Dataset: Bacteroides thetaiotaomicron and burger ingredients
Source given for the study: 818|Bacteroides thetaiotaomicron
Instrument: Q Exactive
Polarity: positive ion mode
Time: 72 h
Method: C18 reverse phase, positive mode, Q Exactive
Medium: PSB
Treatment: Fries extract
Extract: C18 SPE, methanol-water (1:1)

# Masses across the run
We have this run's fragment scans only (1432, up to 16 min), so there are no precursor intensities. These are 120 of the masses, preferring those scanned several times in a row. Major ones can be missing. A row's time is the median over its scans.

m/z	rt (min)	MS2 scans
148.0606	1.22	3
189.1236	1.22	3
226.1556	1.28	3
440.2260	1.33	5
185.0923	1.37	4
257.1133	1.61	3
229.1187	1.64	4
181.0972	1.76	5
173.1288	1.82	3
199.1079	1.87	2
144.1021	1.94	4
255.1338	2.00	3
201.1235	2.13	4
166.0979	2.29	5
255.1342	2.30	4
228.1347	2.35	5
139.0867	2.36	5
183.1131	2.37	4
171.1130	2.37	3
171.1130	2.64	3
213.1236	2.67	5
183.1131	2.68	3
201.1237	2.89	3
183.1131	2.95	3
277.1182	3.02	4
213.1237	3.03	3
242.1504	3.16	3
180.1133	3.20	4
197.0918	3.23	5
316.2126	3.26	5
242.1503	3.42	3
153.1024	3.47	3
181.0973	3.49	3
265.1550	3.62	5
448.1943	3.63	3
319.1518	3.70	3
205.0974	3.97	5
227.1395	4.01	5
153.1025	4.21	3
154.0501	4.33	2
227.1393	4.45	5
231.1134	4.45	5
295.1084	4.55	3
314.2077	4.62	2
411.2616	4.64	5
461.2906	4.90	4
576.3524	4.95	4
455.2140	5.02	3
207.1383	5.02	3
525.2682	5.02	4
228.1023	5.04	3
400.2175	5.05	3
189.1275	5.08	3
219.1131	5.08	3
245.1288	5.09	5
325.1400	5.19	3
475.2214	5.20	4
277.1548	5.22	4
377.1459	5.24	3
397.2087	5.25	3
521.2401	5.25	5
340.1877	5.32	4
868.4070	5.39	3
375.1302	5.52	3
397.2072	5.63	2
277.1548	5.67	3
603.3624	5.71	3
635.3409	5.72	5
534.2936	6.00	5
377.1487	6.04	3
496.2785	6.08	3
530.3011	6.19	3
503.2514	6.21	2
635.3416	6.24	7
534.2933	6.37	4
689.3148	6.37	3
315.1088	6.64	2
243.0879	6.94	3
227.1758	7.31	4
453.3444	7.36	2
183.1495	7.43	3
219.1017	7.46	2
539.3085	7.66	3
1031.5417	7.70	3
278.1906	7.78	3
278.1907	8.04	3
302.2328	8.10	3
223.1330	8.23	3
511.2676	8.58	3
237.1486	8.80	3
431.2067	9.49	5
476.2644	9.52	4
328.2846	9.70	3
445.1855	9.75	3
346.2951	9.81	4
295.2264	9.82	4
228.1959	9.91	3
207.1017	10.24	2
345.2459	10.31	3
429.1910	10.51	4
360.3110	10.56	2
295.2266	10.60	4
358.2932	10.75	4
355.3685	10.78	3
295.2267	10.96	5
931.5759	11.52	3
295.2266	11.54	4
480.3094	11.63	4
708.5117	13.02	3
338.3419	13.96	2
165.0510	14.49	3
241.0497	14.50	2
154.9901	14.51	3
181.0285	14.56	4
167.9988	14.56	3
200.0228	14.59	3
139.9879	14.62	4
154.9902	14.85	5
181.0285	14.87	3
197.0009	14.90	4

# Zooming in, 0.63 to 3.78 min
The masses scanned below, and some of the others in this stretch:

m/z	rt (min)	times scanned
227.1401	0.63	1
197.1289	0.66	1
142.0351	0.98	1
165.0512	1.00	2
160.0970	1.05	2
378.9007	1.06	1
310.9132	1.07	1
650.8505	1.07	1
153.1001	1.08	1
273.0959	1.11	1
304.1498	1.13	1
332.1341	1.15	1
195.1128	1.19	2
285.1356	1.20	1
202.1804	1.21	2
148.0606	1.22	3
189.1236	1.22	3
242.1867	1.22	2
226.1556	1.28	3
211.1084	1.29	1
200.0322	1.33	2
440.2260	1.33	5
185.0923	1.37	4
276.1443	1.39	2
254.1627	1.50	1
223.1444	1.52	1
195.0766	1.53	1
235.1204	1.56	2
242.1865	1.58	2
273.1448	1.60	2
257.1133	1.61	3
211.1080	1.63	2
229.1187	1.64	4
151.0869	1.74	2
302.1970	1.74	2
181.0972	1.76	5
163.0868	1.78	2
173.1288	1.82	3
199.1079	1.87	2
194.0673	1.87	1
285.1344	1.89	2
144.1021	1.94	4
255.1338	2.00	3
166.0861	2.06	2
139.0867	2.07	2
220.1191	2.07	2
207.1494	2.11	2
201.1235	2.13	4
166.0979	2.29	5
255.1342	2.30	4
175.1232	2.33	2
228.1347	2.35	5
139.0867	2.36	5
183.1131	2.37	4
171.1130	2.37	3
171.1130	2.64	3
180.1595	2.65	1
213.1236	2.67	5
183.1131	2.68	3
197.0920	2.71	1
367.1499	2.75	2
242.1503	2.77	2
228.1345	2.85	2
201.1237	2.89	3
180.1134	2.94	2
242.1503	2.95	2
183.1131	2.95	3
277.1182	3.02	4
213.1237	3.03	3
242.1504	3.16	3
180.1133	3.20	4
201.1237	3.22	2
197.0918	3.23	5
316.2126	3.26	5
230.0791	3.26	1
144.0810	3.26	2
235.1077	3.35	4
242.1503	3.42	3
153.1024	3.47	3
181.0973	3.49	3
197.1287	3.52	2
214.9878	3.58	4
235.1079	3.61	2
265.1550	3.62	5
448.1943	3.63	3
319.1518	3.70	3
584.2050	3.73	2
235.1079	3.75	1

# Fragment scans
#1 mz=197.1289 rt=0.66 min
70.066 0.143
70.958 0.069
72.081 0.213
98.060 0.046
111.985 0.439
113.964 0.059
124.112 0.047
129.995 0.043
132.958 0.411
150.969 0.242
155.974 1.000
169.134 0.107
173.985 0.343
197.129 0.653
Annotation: Tentative composition C10H17N2O2+. Possibly formed in the source. Some main peaks are unassigned, so the spectrum may be mixed.

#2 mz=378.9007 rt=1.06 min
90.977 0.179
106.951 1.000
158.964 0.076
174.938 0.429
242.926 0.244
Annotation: Likely inorganic or metal-containing ion. Estimated probability 0.80.

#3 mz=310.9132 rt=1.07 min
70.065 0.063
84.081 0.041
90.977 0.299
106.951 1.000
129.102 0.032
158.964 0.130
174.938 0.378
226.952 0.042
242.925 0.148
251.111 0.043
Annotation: Likely inorganic or metal-containing ion. Estimated probability 0.80.

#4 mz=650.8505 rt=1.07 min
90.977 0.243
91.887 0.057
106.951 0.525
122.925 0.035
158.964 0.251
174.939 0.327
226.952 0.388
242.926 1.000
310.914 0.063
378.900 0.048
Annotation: Likely inorganic or metal-containing ion. Estimated probability 0.80.

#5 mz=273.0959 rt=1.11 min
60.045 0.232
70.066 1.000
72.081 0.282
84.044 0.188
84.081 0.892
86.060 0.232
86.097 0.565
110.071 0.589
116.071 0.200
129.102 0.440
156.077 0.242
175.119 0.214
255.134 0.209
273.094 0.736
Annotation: Neutral losses: H3PO4 to 175.119. Fragments with one fitting formula: 116.071 C5H10NO2+, 110.071 C5H8N3+, 86.097 C5H12N+, 86.060 C4H8NO+, 84.081 C5H10N+, 84.044 C4H6NO+, 72.081 C4H10N+, 70.066 C4H8N+, 60.045 C2H6NO+. Commonly read as 110.071 (histidine immonium), 86.097 (leucine or isoleucine immonium), 84.081 (lysine or pipecolate immonium), though other structures fit.

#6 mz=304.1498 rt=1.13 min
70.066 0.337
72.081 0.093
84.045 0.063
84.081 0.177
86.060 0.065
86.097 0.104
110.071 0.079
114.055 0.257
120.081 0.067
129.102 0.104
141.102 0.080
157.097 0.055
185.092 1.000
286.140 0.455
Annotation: [M+H]+ of C12H21N3O6, probably Nicotianamine, NC(CCNC(CCN1CCC1C(=O)O)C(=O)O)C(=O)O. Estimated probability 0.72. Class: Carboxylic acids and derivatives.
Peak assignments: m/z 70.066 C4H8N+ | m/z 72.081 C4H10N+ | m/z 84.045 C4H6NO+ | m/z 84.081 C5H10N+ | m/z 86.060 C4H8NO+ | m/z 86.097 C5H12N+ | m/z 110.071 C5H8N3+ loss of C7H14O6 | m/z 114.055 C5H8NO2+ (*CN1CCC1C(=O)O) | m/z 120.081 C8H10N+ loss of C4H12N2O6 | m/z 129.102 C6H13N2O+ loss of C6H9NO5 | m/z 141.102 C7H13N2O+ loss of C5H9NO5 | m/z 157.097 C7H13N2O2+ loss of C5H9NO4 | m/z 185.092 C8H13N2O3+ loss of C4H9NO3 | m/z 286.140 C12H20N3O5+ loss of H2O
Possible structures for C12H21N3O6 [M+H]+ (probability): Nicotianamine, NC(CCNC(CCN1CCC1C(=O)O)C(=O)O)C(=O)O: 0.72 | something else: 0.28

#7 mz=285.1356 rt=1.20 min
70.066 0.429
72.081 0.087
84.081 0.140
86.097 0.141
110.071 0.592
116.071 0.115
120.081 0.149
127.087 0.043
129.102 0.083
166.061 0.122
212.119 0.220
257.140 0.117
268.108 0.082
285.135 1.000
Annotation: [M+H]+ of C15H16N4O2; a weak lead is CYCLO(-HIS-PHE), O=C1NC(Cc2cnc[nH]2)C(=O)NC1Cc1ccccc1 or something close to it. Estimated probability 0.52. Class: Carboxylic acids and derivatives.
Peak assignments: m/z 70.066 C4H8N+ | m/z 72.081 C4H10N+ | m/z 84.081 C5H10N+ | m/z 86.097 C5H12N+ loss of C10H5N3O2 | m/z 110.071 C5H8N3+ loss of C10H9NO2 | m/z 116.071 C5H10NO2+ loss of C10H7N3 | m/z 120.081 C8H10N+ loss of C7H7N3O2 | m/z 127.087 C6H11N2O+ loss of C9H6N2O | m/z 166.061 C7H8N3O2+ loss of C8H9N | m/z 212.119 C13H14N3+ loss of C2H3NO2 | m/z 257.140 C14H17N4O+ loss of CO | m/z 268.108 C15H14N3O2+ loss of NH3 | m/z 285.135 C15H17N4O2+ (precursor)
Possible structures (probability): CYCLO(-HIS-PHE), O=C1NC(Cc2cnc[nH]2)C(=O)NC1Cc1ccccc1 as [M+H]+: 0.37 | Phe-his, NC(Cc1ccccc1)C(=O)NC(Cc1cnc[nH]1)C(=O)O as [M+H-H2O]+: 0.05 | something else: 0.58

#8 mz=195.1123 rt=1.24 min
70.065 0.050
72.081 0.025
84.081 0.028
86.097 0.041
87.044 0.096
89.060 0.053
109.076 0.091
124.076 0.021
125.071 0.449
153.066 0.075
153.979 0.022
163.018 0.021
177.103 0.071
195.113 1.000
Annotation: Tentative composition C10H15N2O2+. Estimated probability 0.69.
Peak assignments: m/z 70.065 C4H8N+ loss of C6H7NO2 | m/z 72.081 C4H10N+ loss of C6H5NO2 | m/z 84.081 C5H10N+ loss of C5H5NO2 | m/z 86.097 C5H12N+ loss of C5H3NO2 | m/z 87.044 C4H7O2+ loss of C6H8N2 | m/z 109.076 C6H9N2+ loss of C4H6O2 | m/z 124.076 C7H10NO+ loss of C3H5NO | m/z 125.071 C6H9N2O+ loss of C4H6O | m/z 153.066 C7H9N2O2+ loss of C3H6 | m/z 177.103 C10H13N2O+ loss of H2O | m/z 195.113 C10H15N2O2+ (precursor)

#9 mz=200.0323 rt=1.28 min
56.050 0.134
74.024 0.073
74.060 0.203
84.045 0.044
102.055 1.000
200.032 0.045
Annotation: [M+H]+ of C4H10NO6P, probably o-phosphohomoserine, NC(CCOP(=O)(O)O)C(=O)O. Estimated probability 0.75.
Peak assignments: m/z 56.050 C3H6N+ loss of CH5O6P | m/z 74.024 C2H4NO2+ loss of C2H7O4P | m/z 74.060 C3H8NO+ loss of CH3O5P | m/z 84.045 C4H6NO+ | m/z 102.055 C4H8NO2+ (*CCC(N)C(=O)O) | m/z 200.032 C4H11NO6P+ (precursor)
Possible structures for C4H10NO6P [M+H]+ (probability): o-phosphohomoserine, NC(CCOP(=O)(O)O)C(=O)O: 0.75 | phosphono (2S)-2-amino-4-hydroxybutanoate, NC(CCO)C(=O)OP(=O)(O)O: 0.04 | something else: 0.21

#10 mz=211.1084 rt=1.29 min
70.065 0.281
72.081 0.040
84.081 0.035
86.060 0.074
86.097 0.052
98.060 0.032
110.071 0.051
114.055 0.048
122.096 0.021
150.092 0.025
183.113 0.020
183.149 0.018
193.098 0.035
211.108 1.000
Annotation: [M+H]+ of C10H14N2O3; a weak lead is Cyclic-Pro-hyp, O=C1C2CC(O)CN2C(=O)C2CCCN12 or something close to it. Estimated probability 0.53. Class: Carboxylic acids and derivatives.
Peak assignments: m/z 70.065 C4H8N+ loss of C6H7NO3 | m/z 72.081 C4H10N+ loss of C6H5NO3 | m/z 84.081 C5H10N+ loss of C5H5NO3 | m/z 86.060 C4H8NO+ loss of C6H7NO2 | m/z 86.097 C5H12N+ loss of C5H3NO3 | m/z 98.060 C5H8NO+ loss of C5H7NO2 | m/z 114.055 C5H8NO2+ loss of C5H7NO | m/z 122.096 C8H12N+ loss of C2H3NO3 | m/z 150.092 C9H12NO+ loss of CH3NO2 | m/z 183.113 C9H15N2O2+ loss of CO | m/z 193.098 C10H13N2O2+ loss of H2O | m/z 211.108 C10H15N2O3+ (precursor)

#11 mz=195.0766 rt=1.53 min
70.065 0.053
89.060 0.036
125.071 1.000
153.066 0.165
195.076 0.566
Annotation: [M+H-H2O]+ of C9H12N2O4; a weak lead is O=C(O)CC1NC(=O)C2CCCN2C1=O or something close to it. Estimated probability 0.59.
Peak assignments: m/z 70.065 C4H8N+ loss of C5H3NO3 | m/z 125.071 C6H9N2O+ loss of C3H2O2 | m/z 153.066 C7H9N2O2+ loss of C2H2O | m/z 195.076 C9H11N2O3+ (precursor)

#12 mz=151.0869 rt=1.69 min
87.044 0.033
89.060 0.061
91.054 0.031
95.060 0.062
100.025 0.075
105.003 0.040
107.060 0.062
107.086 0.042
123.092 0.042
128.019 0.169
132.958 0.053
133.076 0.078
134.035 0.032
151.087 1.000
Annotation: Composition C8H11N2O+; not identified further. Possibly formed in the source.

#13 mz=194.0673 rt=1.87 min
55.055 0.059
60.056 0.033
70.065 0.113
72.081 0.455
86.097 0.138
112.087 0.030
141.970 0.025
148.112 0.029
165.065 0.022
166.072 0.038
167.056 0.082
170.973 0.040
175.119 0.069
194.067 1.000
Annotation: Composition C7H8N5O2+; not identified further. This scan alone may not settle the call.

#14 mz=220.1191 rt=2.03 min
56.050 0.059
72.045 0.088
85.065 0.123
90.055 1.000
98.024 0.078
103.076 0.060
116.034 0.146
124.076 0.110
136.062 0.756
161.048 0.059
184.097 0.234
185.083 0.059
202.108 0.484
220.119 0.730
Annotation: Tentatively pantothenic acid, CC(C)(CO)C(O)C(=O)NCCC(=O)O (C9H17NO5, [M+H]+). Estimated probability 0.53.
Peak assignments: m/z 56.050 C3H6N+ loss of C6H12O5 | m/z 72.045 C3H6NO+ loss of C6H12O4 | m/z 85.065 C5H9O+ loss of C4H9NO4 | m/z 90.055 C3H8NO2+ loss of C6H10O3 | m/z 98.024 C4H4NO2+ | m/z 103.076 C5H11O2+ loss of C4H7NO3 | m/z 116.034 C4H6NO3+ loss of C5H12O2 | m/z 124.076 C7H10NO+ | m/z 184.097 C9H14NO3+ loss of 2 H2O | m/z 202.108 C9H16NO4+ loss of H2O | m/z 220.119 C9H18NO5+ (precursor)
Possible structures for C9H17NO5 [M+H]+ (probability): pantothenic acid, CC(C)(CO)C(O)C(=O)NCCC(=O)O: 0.53 | 3-[(2,4-dihydroxy-4-methylpentanoyl)amino]propanoic acid, CC(C)(O)CC(O)C(=O)NCCC(=O)O: 0.04 | something else: 0.43

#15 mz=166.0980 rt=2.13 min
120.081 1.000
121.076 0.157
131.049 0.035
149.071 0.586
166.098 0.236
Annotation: Tentative composition C8H12N3O+. This scan alone may not settle the call.

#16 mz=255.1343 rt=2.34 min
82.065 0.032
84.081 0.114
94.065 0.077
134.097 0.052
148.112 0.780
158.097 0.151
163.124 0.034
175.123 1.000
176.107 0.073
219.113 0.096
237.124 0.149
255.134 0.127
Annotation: [M+H]+ of C12H18N2O4, probably pyrraline, NC(CCCCn1c(C=O)ccc1CO)C(=O)O. Estimated probability 0.70. Class: Carboxylic acids and derivatives.
Peak assignments: m/z 84.081 C5H10N+ loss of C7H9NO4 | m/z 94.065 C6H8N+ loss of C6H11NO4 | m/z 134.097 C9H12N+ loss of C3H7NO4 | m/z 148.112 C10H14N+ loss of C2H5NO4 | m/z 158.097 C11H12N+ | m/z 175.123 C11H15N2+ loss of CH4O4 | m/z 176.107 C11H14NO+ loss of CH5NO3 | m/z 219.113 C12H15N2O2+ loss of 2 H2O | m/z 237.124 C12H17N2O3+ loss of H2O | m/z 255.134 C12H19N2O4+ (precursor)
Possible structures for C12H18N2O4 [M+H]+ (probability): pyrraline, NC(CCCCn1c(C=O)ccc1CO)C(=O)O: 0.70 | NC(CCCCc1cc(CO)[nH]c1C=O)C(=O)O: 0.04 | something else: 0.26

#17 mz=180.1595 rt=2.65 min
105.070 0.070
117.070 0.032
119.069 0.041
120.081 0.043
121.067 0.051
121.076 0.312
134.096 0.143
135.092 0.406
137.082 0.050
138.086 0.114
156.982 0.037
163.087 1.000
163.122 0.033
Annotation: Unknown.

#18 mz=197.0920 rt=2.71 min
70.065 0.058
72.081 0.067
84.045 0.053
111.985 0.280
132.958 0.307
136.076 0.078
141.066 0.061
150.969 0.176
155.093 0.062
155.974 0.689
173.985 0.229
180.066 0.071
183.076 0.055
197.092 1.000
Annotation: Tentative composition C9H13N2O3+. Possibly formed in the source. Some main peaks are unassigned, so the spectrum may be mixed.

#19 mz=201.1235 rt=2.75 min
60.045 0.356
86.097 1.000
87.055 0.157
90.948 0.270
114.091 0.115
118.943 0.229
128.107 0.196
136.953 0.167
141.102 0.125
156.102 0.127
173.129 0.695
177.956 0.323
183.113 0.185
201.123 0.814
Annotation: C9H17N2O3+; most likely C9H16N2O3 as [M+H]+. No structure assigned. Estimated probability 0.80.
Peak assignments: m/z 60.045 C2H6NO+ loss of C7H11NO2 | m/z 86.097 C5H12N+ loss of C4H5NO3 | m/z 87.055 C3H7N2O+ loss of C6H10O2 | m/z 114.091 C6H12NO+ loss of C3H5NO2 | m/z 128.107 C7H14NO+ loss of C2H3NO2 | m/z 141.102 C7H13N2O+ loss of C2H4O2 | m/z 156.102 C8H14NO2+ loss of CH3NO | m/z 173.129 C8H17N2O2+ loss of CO | m/z 183.113 C9H15N2O2+ loss of H2O | m/z 201.123 C9H17N2O3+ (precursor)
Possible structures for C9H16N2O3 [M+H]+ (probability): CC(C)CC1N=C(O)C(CO)N=C1O: 0.41 | Cyclo-(Ile-Ser), CCC(C)C1NC(=O)C(CO)NC1=O: 0.13 | something else: 0.46

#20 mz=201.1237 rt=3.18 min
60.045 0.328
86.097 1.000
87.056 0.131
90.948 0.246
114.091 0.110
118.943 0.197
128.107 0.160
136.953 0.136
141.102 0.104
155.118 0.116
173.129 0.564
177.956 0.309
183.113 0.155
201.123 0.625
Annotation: C9H17N2O3+; most likely C9H16N2O3 as [M+H]+. No structure assigned. Estimated probability 0.80.
Peak assignments: m/z 60.045 C2H6NO+ loss of C7H11NO2 | m/z 86.097 C5H12N+ loss of C4H5NO3 | m/z 87.056 C3H7N2O+ loss of C6H10O2 | m/z 114.091 C6H12NO+ loss of C3H5NO2 | m/z 128.107 C7H14NO+ loss of C2H3NO2 | m/z 141.102 C7H13N2O+ loss of C2H4O2 | m/z 155.118 C8H15N2O+ loss of CH2O2 | m/z 173.129 C8H17N2O2+ loss of CO | m/z 183.113 C9H15N2O2+ loss of H2O | m/z 201.123 C9H17N2O3+ (precursor)
Possible structures for C9H16N2O3 [M+H]+ (probability): CC(C)CC1N=C(O)C(CO)N=C1O: 0.41 | Cyclo-(Ile-Ser), CCC(C)C1NC(=O)C(CO)NC1=O: 0.13 | something else: 0.46

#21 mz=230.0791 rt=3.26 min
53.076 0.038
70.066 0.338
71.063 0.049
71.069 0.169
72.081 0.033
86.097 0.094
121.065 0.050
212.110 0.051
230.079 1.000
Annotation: Composition C11H13NNaO3+; not identified further. Another ion of the same compound would help confirm this.

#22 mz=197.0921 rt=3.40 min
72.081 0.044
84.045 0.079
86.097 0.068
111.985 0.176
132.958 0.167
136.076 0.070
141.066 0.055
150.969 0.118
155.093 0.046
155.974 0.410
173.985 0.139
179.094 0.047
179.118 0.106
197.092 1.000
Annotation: Tentative composition C9H13N2O3+. Possibly formed in the source.

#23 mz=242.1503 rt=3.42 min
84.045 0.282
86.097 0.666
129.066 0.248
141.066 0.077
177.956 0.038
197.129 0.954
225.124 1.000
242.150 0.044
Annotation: [M+H]+ of C11H19N3O3; a weak lead is CC(C)CC1NC(=O)C(CCC(N)=O)NC1=O or something close to it. Estimated probability 0.64. Class: Carboxylic acids and derivatives.
Peak assignments: m/z 84.045 C4H6NO+ loss of C7H14N2O2 | m/z 86.097 C5H12N+ loss of C6H8N2O3 | m/z 129.066 C5H9N2O2+ loss of C6H11NO | m/z 141.066 C6H9N2O2+ loss of C5H11NO | m/z 197.129 C10H17N2O2+ loss of CH3NO | m/z 225.124 C11H17N2O3+ loss of NH3 | m/z 242.150 C11H20N3O3+ (precursor)

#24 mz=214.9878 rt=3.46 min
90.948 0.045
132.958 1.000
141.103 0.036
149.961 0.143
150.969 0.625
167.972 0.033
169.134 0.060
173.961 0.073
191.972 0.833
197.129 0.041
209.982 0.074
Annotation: Likely inorganic or metal-containing ion. Estimated probability 0.80.

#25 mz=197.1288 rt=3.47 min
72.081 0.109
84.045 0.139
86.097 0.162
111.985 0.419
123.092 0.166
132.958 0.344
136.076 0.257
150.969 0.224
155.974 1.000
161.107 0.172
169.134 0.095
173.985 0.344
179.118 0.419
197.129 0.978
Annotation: Composition C10H17N2O2+; not identified further. This scan alone may not settle the call.

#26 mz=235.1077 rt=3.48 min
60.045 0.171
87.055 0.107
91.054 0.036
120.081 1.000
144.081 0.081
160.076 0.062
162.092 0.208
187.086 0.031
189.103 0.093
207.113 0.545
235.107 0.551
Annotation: [M+H]+ of C12H14N2O3; a weak lead is CYCLO(-PHE-SER), O=C1NC(Cc2ccccc2)C(=O)NC1CO or something close to it. Estimated probability 0.63. Class: Carboxylic acids and derivatives.
Peak assignments: m/z 60.045 C2H6NO+ loss of C10H9NO2 | m/z 87.055 C3H7N2O+ loss of C9H8O2 | m/z 120.081 C8H10N+ loss of C4H5NO3 | m/z 144.081 C10H10N+ loss of C2H5NO3 | m/z 160.076 C10H10NO+ loss of C2H5NO2 | m/z 162.092 C10H12NO+ loss of C2H3NO2 | m/z 189.103 C11H13N2O+ loss of CH2O2 | m/z 207.113 C11H15N2O2+ loss of CO | m/z 235.107 C12H15N2O3+ (precursor)

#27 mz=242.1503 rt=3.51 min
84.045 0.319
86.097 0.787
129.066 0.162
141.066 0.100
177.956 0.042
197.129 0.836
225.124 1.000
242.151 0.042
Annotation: [M+H]+ of C11H19N3O3; a weak lead is CC(C)CC1NC(=O)C(CCC(N)=O)NC1=O or something close to it. Estimated probability 0.64. Class: Carboxylic acids and derivatives.
Peak assignments: m/z 84.045 C4H6NO+ loss of C7H14N2O2 | m/z 86.097 C5H12N+ loss of C6H8N2O3 | m/z 129.066 C5H9N2O2+ loss of C6H11NO | m/z 141.066 C6H9N2O2+ loss of C5H11NO | m/z 197.129 C10H17N2O2+ loss of CH3NO | m/z 225.124 C11H17N2O3+ loss of NH3 | m/z 242.151 C11H20N3O3+ (precursor)

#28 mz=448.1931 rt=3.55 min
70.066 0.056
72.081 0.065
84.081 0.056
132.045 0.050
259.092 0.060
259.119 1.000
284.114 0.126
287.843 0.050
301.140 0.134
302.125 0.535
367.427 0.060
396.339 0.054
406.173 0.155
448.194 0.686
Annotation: Tentatively NC1=NC2NCC(CNc3ccc(C(=O)NC(CCC(=O)O)C(=O)O)cc3)NC2C(=O)N1 (C19H25N7O6, [M+H]+). Estimated probability 0.57. Class: Carboxylic acids and derivatives.
Peak assignments: m/z 70.066 C4H8N+ | m/z 72.081 C4H10N+ | m/z 84.081 C5H10N+ | m/z 132.045 C8H6NO+ | m/z 259.092 C10H15N2O6+ loss of C9H11N5 | m/z 259.119 C13H15N4O2+ loss of C6H11N3O4 | m/z 302.125 C14H16N5O3+ loss of C5H10N2O3 | m/z 406.173 C18H24N5O6+ loss of CH2N2 | m/z 448.194 C19H26N7O6+ (precursor)
Possible structures for C19H25N7O6 [M+H]+ (probability): NC1=NC2NCC(CNc3ccc(C(=O)NC(CCC(=O)O)C(=O)O)cc3)NC2C(=O)N1: 0.57 | something else: 0.43

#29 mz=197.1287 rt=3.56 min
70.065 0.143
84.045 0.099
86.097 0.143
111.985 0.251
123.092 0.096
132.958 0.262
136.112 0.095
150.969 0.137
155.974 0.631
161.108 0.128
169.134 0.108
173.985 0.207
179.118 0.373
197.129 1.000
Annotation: Composition C10H17N2O2+; not identified further. This scan alone may not settle the call.

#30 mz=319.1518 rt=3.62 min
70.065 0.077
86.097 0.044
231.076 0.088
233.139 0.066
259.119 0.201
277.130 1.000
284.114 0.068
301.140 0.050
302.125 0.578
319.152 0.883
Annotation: Tentative composition C14H19N6O3+. This scan alone may not settle the call. Estimated probability 0.75.
Peak assignments: m/z 70.065 C4H8N+ | m/z 86.097 C5H12N+ | m/z 231.076 C12H11N2O3+ loss of C2H8N4 | m/z 233.139 C12H17N4O+ loss of C2H2N2O2 | m/z 259.119 C13H15N4O2+ loss of CH4N2O | m/z 277.130 C13H17N4O3+ loss of CH2N2 | m/z 284.114 C14H14N5O2+ loss of H2O + NH3 | m/z 301.140 C14H17N6O2+ loss of H2O | m/z 302.125 C14H16N5O3+ loss of NH3 | m/z 319.152 C14H19N6O3+ (precursor)

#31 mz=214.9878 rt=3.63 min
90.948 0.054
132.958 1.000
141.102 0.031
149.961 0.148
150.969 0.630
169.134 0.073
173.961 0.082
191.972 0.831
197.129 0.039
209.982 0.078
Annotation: Likely inorganic or metal-containing ion. Estimated probability 0.80.

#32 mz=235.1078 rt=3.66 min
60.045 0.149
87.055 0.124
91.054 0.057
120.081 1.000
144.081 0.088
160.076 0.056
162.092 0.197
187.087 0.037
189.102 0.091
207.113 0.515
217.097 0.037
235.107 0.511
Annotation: [M+H]+ of C12H14N2O3; a weak lead is CYCLO(-PHE-SER), O=C1NC(Cc2ccccc2)C(=O)NC1CO or something close to it. Estimated probability 0.63. Class: Carboxylic acids and derivatives.
Peak assignments: m/z 60.045 C2H6NO+ loss of C10H9NO2 | m/z 87.055 C3H7N2O+ loss of C9H8O2 | m/z 91.054 C7H7+ loss of C5H8N2O3 | m/z 120.081 C8H10N+ loss of C4H5NO3 | m/z 144.081 C10H10N+ loss of C2H5NO3 | m/z 160.076 C10H10NO+ loss of C2H5NO2 | m/z 162.092 C10H12NO+ loss of C2H3NO2 | m/z 189.102 C11H13N2O+ loss of CH2O2 | m/z 207.113 C11H15N2O2+ loss of CO | m/z 235.107 C12H15N2O3+ (precursor)

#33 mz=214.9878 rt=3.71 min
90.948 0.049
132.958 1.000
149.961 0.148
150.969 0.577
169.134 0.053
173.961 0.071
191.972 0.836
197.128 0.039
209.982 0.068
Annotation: Likely inorganic or metal-containing ion. Estimated probability 0.80.

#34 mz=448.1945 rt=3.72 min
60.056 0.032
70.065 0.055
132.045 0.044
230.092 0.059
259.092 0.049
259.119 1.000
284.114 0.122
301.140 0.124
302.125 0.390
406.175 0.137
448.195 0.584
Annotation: Tentatively NC1=NC2NCC(CNc3ccc(C(=O)NC(CCC(=O)O)C(=O)O)cc3)NC2C(=O)N1 (C19H25N7O6, [M+H]+). Estimated probability 0.59. Class: Carboxylic acids and derivatives.
Peak assignments: m/z 70.065 C4H8N+ | m/z 132.045 C8H6NO+ | m/z 230.092 C12H12N3O2+ | m/z 259.119 C13H15N4O2+ loss of C6H11N3O4 | m/z 302.125 C14H16N5O3+ loss of C5H10N2O3 | m/z 448.195 C19H26N7O6+ (precursor)
Possible structures for C19H25N7O6 [M+H]+ (probability): NC1=NC2NCC(CNc3ccc(C(=O)NC(CCC(=O)O)C(=O)O)cc3)NC2C(=O)N1: 0.59 | something else: 0.41

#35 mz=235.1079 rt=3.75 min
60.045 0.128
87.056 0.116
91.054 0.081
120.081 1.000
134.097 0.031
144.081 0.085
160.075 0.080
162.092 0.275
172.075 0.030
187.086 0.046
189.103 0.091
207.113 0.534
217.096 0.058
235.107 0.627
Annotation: [M+H]+ of C12H14N2O3; a weak lead is CYCLO(-PHE-SER), O=C1NC(Cc2ccccc2)C(=O)NC1CO or something close to it. Estimated probability 0.63.
Peak assignments: m/z 60.045 C2H6NO+ loss of C10H9NO2 | m/z 87.056 C3H7N2O+ loss of C9H8O2 | m/z 91.054 C7H7+ loss of C5H8N2O3 | m/z 120.081 C8H10N+ loss of C4H5NO3 | m/z 144.081 C10H10N+ loss of C2H5NO3 | m/z 160.075 C10H10NO+ loss of C2H5NO2 | m/z 162.092 C10H12NO+ loss of C2H3NO2 | m/z 187.086 C11H11N2O+ loss of CH4O2 | m/z 189.103 C11H13N2O+ loss of CH2O2 | m/z 207.113 C11H15N2O2+ loss of CO | m/z 235.107 C12H15N2O3+ (precursor)

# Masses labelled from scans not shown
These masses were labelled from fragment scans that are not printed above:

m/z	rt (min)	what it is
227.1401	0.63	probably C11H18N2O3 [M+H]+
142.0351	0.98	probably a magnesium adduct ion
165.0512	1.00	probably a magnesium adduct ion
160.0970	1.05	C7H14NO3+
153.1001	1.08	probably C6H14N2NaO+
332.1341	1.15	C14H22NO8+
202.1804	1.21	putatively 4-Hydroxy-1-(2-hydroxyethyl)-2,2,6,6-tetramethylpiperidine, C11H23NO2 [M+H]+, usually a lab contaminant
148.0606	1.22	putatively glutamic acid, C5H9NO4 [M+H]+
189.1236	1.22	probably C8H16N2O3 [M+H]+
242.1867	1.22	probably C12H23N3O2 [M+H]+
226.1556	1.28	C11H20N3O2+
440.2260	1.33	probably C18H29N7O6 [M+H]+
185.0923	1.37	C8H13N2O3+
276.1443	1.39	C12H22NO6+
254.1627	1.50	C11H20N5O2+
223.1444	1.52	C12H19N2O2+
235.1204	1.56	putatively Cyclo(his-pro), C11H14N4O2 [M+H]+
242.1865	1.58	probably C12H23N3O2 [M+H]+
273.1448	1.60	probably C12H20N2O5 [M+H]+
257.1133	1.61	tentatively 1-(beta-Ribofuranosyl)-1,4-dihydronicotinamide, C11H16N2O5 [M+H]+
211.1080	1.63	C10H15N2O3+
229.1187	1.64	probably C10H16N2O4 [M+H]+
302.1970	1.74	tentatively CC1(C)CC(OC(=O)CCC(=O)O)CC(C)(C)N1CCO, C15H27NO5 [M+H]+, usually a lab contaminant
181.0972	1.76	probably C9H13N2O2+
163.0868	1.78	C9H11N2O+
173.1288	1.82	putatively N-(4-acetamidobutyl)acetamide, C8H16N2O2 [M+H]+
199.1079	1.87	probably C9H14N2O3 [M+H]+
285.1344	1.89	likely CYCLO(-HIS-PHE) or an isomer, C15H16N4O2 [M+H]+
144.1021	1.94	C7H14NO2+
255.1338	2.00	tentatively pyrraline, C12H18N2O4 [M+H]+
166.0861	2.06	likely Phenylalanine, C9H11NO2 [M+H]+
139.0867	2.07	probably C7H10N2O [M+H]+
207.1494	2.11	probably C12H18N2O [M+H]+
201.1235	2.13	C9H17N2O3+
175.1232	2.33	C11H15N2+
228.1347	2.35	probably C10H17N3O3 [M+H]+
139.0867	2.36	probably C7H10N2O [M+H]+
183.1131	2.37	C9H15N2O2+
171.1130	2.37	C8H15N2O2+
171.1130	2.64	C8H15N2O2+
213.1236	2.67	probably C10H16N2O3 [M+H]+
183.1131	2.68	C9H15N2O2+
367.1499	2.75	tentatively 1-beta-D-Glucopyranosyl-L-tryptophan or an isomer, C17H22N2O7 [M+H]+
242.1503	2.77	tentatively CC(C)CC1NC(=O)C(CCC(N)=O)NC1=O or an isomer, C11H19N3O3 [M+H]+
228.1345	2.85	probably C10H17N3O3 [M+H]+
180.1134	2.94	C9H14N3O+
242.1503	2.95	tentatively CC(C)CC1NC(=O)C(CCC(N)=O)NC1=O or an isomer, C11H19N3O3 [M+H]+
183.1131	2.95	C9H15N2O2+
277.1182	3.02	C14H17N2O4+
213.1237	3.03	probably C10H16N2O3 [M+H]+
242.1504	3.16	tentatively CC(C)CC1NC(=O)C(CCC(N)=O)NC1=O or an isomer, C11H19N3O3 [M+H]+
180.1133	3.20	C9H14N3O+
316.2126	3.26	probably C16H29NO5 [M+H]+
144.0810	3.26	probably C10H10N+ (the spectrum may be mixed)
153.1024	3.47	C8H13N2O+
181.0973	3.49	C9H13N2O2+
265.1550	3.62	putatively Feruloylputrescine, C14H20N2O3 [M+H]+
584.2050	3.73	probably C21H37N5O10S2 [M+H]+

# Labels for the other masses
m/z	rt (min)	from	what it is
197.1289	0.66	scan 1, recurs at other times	tentatively C10H17N2O2+ (the spectrum may be mixed) (perhaps background, or a peak's tail)
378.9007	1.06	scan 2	probably an inorganic or metal-containing ion
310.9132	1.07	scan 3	probably an inorganic or metal-containing ion
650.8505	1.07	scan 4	probably an inorganic or metal-containing ion
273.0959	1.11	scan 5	unknown
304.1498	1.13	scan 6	likely Nicotianamine, C12H21N3O6 [M+H]+
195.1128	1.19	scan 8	tentatively C10H15N2O2+
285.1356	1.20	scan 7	tentatively CYCLO(-HIS-PHE) or an isomer, C15H16N4O2 [M+H]+
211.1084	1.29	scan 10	tentatively Cyclic-Pro-hyp or an isomer, C10H14N2O3 [M+H]+
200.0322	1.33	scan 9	likely o-phosphohomoserine, C4H10NO6P [M+H]+
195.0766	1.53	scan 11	tentatively O=C(O)CC1NC(=O)C2CCCN2C1=O or an isomer, C9H12N2O4 [M+H-H2O]+
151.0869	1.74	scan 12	probably C8H11N2O+
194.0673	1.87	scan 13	probably C7H8N5O2+
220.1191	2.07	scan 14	tentatively pantothenic acid, C9H17NO5 [M+H]+
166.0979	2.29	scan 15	tentatively C8H12N3O+
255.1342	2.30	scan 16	likely pyrraline, C12H18N2O4 [M+H]+
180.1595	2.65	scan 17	unknown
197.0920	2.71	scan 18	tentatively C9H13N2O3+ (the spectrum may be mixed)
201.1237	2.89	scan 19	probably C9H16N2O3 [M+H]+
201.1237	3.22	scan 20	probably C9H16N2O3 [M+H]+
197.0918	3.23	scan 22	tentatively C9H13N2O3+
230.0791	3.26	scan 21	probably C11H13NNaO3+
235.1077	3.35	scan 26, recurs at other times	tentatively CYCLO(-PHE-SER) or an isomer, C12H14N2O3 [M+H]+ (perhaps background, or a peak's tail)
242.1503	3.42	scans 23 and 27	tentatively CC(C)CC1NC(=O)C(CCC(N)=O)NC1=O or an isomer, C11H19N3O3 [M+H]+
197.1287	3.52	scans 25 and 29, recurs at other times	probably C10H17N2O2+ (perhaps background, or a peak's tail)
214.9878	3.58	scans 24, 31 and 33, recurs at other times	probably an inorganic or metal-containing ion (perhaps background, or a peak's tail)
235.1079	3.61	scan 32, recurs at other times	tentatively CYCLO(-PHE-SER) or an isomer, C12H14N2O3 [M+H]+ (perhaps background, or a peak's tail)
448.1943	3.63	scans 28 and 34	tentatively NC1=NC2NCC(CNc3ccc(C(=O)NC(CCC(=O)O)C(=O)O)cc3)NC2C(=O)N1, C19H25N7O6 [M+H]+
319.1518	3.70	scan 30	tentatively C14H19N6O3+
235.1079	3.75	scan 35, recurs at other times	tentatively CYCLO(-PHE-SER) or an isomer, C12H14N2O3 [M+H]+ (perhaps background, or a peak's tail)